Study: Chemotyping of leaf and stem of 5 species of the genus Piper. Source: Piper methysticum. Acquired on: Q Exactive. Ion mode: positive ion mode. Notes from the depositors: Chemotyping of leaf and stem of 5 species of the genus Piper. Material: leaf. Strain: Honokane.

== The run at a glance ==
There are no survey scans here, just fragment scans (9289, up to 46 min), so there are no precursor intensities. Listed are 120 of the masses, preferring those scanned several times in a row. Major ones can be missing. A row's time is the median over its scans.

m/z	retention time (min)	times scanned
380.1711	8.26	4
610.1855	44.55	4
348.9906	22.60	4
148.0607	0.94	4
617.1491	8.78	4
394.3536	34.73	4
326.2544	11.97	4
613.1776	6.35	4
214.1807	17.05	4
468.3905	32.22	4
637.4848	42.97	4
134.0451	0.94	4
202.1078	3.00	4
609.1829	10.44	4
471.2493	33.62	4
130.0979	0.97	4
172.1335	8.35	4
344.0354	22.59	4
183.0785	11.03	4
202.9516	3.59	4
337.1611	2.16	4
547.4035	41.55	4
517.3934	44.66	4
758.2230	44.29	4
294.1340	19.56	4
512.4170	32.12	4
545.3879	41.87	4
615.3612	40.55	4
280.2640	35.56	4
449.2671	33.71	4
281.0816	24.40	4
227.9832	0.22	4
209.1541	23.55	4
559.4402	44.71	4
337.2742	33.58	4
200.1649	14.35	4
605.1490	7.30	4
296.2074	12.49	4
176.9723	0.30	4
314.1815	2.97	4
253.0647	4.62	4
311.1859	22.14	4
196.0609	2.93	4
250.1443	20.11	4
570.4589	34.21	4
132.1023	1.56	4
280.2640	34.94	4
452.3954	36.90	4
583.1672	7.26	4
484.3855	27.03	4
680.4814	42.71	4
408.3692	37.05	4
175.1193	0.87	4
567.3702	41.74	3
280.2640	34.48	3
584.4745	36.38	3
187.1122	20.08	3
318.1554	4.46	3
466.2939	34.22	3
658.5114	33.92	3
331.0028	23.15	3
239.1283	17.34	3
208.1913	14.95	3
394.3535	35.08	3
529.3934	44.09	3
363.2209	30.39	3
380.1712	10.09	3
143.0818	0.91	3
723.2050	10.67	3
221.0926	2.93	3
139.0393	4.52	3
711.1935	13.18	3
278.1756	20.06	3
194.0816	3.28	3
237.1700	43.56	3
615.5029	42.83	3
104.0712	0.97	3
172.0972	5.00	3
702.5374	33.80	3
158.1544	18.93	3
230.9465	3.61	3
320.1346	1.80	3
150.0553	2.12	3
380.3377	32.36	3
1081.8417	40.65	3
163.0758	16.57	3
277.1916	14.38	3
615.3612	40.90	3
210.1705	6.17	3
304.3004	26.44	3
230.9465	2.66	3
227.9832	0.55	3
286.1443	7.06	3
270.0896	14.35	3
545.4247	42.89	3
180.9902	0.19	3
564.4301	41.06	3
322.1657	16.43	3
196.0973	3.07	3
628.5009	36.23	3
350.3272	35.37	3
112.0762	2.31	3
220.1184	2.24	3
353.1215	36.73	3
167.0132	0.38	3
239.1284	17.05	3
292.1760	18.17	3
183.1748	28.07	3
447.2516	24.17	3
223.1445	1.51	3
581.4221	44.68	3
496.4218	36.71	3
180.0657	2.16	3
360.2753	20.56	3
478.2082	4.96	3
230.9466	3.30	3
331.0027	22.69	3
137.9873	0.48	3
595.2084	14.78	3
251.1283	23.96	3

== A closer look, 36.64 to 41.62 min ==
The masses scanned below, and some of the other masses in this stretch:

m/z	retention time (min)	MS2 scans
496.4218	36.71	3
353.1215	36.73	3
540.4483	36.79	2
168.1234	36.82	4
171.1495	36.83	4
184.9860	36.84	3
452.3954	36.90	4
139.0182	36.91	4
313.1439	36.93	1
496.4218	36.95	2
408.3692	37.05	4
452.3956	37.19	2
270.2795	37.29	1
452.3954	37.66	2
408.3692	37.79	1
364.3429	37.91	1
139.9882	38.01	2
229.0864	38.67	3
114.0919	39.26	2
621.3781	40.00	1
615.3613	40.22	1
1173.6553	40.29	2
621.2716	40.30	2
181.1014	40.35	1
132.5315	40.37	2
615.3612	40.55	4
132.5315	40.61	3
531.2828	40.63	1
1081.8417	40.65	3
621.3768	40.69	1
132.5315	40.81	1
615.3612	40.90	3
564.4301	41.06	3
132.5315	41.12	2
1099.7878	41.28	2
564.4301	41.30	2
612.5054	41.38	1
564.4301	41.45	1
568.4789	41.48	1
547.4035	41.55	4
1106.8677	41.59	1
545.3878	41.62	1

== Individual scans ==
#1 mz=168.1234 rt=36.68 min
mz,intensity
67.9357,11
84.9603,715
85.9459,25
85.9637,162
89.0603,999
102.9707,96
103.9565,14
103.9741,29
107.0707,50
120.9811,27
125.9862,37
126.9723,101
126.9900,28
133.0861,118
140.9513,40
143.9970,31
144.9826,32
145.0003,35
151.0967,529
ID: [M+NH4]+ of C6H14O4; a weak lead is Triethylene glycol, OCCOCCOCCO or something close to it. Class: Organooxygen compounds.
Fragment ions: 151.0967 = C6H15O4+ (NH3 lost); 133.0861 = C6H13O3+ (H2O + NH3 lost); 107.0707 = C4H11O3+ (C2H7NO lost); 89.0603 = C4H9O2+
Ranked candidates for C6H14O4 [M+NH4]+: Triethylene glycol, OCCOCCOCCO 0.49; none of these 0.51

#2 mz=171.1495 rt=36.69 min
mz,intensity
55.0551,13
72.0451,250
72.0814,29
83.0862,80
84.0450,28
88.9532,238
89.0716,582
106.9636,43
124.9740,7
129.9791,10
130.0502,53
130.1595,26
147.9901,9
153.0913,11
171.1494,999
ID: [M+H]+ of C9H18N2O; best candidate, uncertain: 3-Cyclohexyl-1,1-dimethylurea, CN(C)C(=O)NC1CCCCC1.
Fragment ions: 171.1494 = C9H19N2O+ (precursor); 89.0716 = C3H9N2O+ (C6H10 lost); 84.0450 = C4H6NO+ (C5H13N lost); 83.0862 = C6H11+ (C3H8N2O lost); 72.0814 = C4H10N+ (C5H9NO lost); 72.0451 = C3H6NO+ (C6H13N lost)
Ranked candidates for C9H18N2O [M+H]+: 3-Cyclohexyl-1,1-dimethylurea, CN(C)C(=O)NC1CCCCC1 0.55; none of these 0.45

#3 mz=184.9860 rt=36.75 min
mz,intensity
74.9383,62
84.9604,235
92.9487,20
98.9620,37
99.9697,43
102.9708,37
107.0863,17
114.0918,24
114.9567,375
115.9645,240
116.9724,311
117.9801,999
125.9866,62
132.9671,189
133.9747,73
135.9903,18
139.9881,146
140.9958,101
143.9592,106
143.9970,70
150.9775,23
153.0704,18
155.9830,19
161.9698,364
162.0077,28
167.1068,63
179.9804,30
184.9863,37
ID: Reads as inorganic or metal-containing ion.

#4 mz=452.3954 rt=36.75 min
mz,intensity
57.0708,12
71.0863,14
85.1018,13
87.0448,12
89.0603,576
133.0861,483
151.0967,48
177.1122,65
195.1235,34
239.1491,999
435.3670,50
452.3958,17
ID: [M+NH4]+ of C24H50O6; a weak lead is CCCCCCCCCCCCCCOCCOCCOCCOCCOCCO or something close to it. Class: Organooxygen compounds.
Fragment ions: 452.3958 = C24H54NO6+ (precursor); 239.1491 = C10H23O6+; 151.0967 = C6H15O4+

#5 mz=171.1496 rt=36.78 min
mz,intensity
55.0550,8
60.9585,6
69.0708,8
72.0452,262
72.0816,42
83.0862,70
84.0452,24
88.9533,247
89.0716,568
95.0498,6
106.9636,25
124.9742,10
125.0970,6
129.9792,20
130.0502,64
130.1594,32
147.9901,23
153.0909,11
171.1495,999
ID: [M+H]+ of C9H18N2O; best candidate, uncertain: 3-Cyclohexyl-1,1-dimethylurea, CN(C)C(=O)NC1CCCCC1.
Fragment ions: 171.1495 = C9H19N2O+ (precursor); 89.0716 = C3H9N2O+ (C6H10 lost); 84.0452 = C4H6NO+ (C5H13N lost); 83.0862 = C6H11+ (C3H8N2O lost); 72.0816 = C4H10N+ (C5H9NO lost); 72.0452 = C3H6NO+ (C6H13N lost)
Ranked candidates for C9H18N2O [M+H]+: 3-Cyclohexyl-1,1-dimethylurea, CN(C)C(=O)NC1CCCCC1 0.55; none of these 0.45

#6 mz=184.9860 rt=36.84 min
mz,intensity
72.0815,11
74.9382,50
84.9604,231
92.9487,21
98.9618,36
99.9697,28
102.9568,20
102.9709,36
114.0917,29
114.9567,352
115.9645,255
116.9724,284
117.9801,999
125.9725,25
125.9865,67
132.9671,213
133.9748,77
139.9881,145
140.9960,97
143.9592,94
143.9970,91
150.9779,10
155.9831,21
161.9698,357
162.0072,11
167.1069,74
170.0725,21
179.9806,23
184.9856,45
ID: Reads as inorganic or metal-containing ion.

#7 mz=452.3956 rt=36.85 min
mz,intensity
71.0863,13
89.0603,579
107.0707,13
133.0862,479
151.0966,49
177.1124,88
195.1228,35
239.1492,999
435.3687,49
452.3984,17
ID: [M+NH4]+ of C24H50O6; a weak lead is CCCCCCCCCCCCCCOCCOCCOCCOCCOCCO or something close to it. Class: Organooxygen compounds.
Fragment ions: 452.3984 = C24H54NO6+ (precursor); 435.3687 = C24H51O6+ (NH3 lost); 239.1492 = C10H23O6+; 151.0966 = C6H15O4+

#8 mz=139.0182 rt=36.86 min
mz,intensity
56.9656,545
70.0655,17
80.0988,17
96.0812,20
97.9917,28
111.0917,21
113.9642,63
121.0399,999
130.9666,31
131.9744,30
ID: Likely calcium adduct ion: CaC4H7N2O+.

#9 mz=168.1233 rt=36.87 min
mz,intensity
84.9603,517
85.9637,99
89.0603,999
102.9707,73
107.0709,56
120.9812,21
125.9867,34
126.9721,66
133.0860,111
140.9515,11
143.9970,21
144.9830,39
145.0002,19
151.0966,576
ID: [M+NH4]+ of C6H14O4; a weak lead is Triethylene glycol, OCCOCCOCCO or something close to it. Class: Organooxygen compounds.
Fragment ions: 151.0966 = C6H15O4+ (NH3 lost); 133.0860 = C6H13O3+ (H2O + NH3 lost); 107.0709 = C4H11O3+ (C2H7NO lost); 89.0603 = C4H9O2+
Ranked candidates for C6H14O4 [M+NH4]+: Triethylene glycol, OCCOCCOCCO 0.49; none of these 0.51

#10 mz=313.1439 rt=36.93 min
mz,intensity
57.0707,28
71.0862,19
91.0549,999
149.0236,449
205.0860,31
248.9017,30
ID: Likely Benzyl butyl phthalate, CCCCOC(=O)c1ccccc1C(=O)OCc1ccccc1 or a close isomer (C19H20O4, [M+H]+). Class: Benzene and substituted derivatives.
Fragment ions: 149.0236 = C8H5O3+; 91.0549 = C7H7+

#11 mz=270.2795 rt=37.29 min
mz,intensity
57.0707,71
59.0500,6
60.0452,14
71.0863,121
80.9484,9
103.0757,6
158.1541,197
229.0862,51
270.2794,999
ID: C17H36NO+; most likely C17H35NO as [M+H]+. No structure assigned.
Fragment ions: 270.2794 = C17H36NO+ (precursor); 158.1541 = C9H20NO+; 71.0863 = C5H11+; 60.0452 = C2H6NO+; 57.0707 = C4H9+
Ranked candidates for C17H35NO [M+H]+: N,N-bis(2-ethylhexyl)formamide, CCCCC(CC)CN(C=O)CC(CC)CCCC 0.28; N,N-dioctylformamide, CCCCCCCCN(C=O)CCCCCCCC 0.06; N-octylnonanamide, CCCCCCCCNC(=O)CCCCCCCC 0.04; none of these 0.62

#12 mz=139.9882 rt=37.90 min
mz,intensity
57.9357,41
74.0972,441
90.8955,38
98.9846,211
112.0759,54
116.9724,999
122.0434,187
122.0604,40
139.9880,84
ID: Reads as inorganic or metal-containing ion.

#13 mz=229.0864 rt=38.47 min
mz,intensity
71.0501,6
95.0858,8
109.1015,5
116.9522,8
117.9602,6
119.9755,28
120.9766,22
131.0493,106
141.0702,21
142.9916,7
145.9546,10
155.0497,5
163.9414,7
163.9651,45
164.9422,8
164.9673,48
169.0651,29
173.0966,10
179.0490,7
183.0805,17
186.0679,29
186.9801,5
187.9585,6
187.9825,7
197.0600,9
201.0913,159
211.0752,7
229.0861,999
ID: [M+H]+ of C14H12O3; best candidate, uncertain: Desmethoxyyangonin, COc1cc(C=Cc2ccccc2)oc(=O)c1. Class: Kavalactones.
Fragment ions: 229.0861 = C14H13O3+ (precursor); 211.0752 = C14H11O2+ (H2O lost); 201.0913 = C13H13O2+ (CO lost); 197.0600 = C13H9O2+ (CH4O lost); 186.0679 = C12H10O2+•; 183.0805 = C13H11O+ (CH2O2 lost); 179.0490 = C13H7O+; 173.0966 = C12H13O+ (C2O2 lost); 169.0651 = C12H9O+ (C2H4O2 lost); 141.0702 = C11H9+ (C3H4O3 lost); 131.0493 = C9H7O+ (C5H6O2 lost)
Ranked candidates for C14H12O3 [M+H]+: Desmethoxyyangonin, COc1cc(C=Cc2ccccc2)oc(=O)c1 0.55; none of these 0.45

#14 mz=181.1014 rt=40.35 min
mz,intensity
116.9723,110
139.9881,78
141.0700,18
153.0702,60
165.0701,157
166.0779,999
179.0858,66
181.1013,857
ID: Ion formula C14H13+; adduct and structure open.
Fragment ions: 181.1013 = C14H13+ (precursor); 166.0779 = C13H10+•; 165.0701 = C13H9+ (CH4 lost); 153.0702 = C12H9+ (C2H4 lost)

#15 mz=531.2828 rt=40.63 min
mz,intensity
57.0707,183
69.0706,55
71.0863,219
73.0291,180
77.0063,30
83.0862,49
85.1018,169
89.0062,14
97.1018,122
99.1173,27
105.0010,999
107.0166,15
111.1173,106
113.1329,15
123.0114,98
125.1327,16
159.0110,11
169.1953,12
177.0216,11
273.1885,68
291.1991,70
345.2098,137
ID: Low-mass fragments fit 111.1173 C8H15+, 97.1018 C7H13+. No formula scored well. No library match.

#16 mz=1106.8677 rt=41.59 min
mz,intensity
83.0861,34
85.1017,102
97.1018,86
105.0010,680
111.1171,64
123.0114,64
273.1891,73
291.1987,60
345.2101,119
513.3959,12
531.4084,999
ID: Low-mass fragments fit 111.1171 C8H15+, 97.1018 C7H13+, 85.1017 C6H13+. No formula scored well. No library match.

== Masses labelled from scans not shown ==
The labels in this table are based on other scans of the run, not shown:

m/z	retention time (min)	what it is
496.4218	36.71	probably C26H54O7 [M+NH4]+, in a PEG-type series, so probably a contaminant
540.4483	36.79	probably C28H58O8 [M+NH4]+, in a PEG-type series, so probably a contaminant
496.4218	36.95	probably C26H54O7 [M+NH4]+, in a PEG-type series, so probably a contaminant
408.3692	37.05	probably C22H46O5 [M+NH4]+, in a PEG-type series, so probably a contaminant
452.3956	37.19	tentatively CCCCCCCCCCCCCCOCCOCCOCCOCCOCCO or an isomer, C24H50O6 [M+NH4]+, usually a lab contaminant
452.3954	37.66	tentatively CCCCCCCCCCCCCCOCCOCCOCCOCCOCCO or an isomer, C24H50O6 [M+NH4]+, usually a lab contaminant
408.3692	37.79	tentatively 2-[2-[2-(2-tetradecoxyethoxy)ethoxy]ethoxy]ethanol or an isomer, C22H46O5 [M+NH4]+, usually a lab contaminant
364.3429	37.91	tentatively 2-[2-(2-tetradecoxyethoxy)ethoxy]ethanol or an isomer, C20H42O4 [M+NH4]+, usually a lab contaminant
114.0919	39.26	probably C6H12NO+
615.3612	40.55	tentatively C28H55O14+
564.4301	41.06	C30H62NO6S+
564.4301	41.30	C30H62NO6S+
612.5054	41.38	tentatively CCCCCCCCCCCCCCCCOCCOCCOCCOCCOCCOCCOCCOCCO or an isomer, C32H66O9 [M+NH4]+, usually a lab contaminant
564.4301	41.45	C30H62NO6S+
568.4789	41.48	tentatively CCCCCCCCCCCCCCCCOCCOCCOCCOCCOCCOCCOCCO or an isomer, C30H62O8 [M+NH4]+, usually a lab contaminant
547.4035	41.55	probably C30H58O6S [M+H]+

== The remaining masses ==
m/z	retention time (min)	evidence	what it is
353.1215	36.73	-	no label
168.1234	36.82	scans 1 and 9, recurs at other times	tentatively Triethylene glycol or an isomer, C6H14O4 [M+NH4]+, usually a lab contaminant (perhaps background, or a peak's tail)
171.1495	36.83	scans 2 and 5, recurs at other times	tentatively 3-Cyclohexyl-1,1-dimethylurea, C9H18N2O [M+H]+ (perhaps background, or a peak's tail)
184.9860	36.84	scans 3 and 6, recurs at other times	probably an inorganic or metal-containing ion (perhaps background, or a peak's tail)
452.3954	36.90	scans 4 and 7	tentatively CCCCCCCCCCCCCCOCCOCCOCCOCCOCCO or an isomer, C24H50O6 [M+NH4]+, usually a lab contaminant
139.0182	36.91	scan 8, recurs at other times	probably a calcium adduct ion (perhaps background, or a peak's tail)
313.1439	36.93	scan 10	likely Benzyl butyl phthalate or an isomer, C19H20O4 [M+H]+, usually a lab contaminant
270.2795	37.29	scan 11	probably C17H35NO [M+H]+
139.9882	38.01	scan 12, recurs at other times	probably an inorganic or metal-containing ion (perhaps background, or a peak's tail)
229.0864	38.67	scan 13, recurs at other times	tentatively Desmethoxyyangonin, C14H12O3 [M+H]+ (perhaps background, or a peak's tail)
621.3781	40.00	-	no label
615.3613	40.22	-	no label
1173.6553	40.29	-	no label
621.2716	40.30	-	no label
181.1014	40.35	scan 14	C14H13+
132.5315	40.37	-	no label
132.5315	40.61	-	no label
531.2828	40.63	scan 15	no label
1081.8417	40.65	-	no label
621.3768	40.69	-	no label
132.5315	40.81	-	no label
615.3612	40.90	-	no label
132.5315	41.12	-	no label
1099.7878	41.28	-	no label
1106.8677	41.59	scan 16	no label
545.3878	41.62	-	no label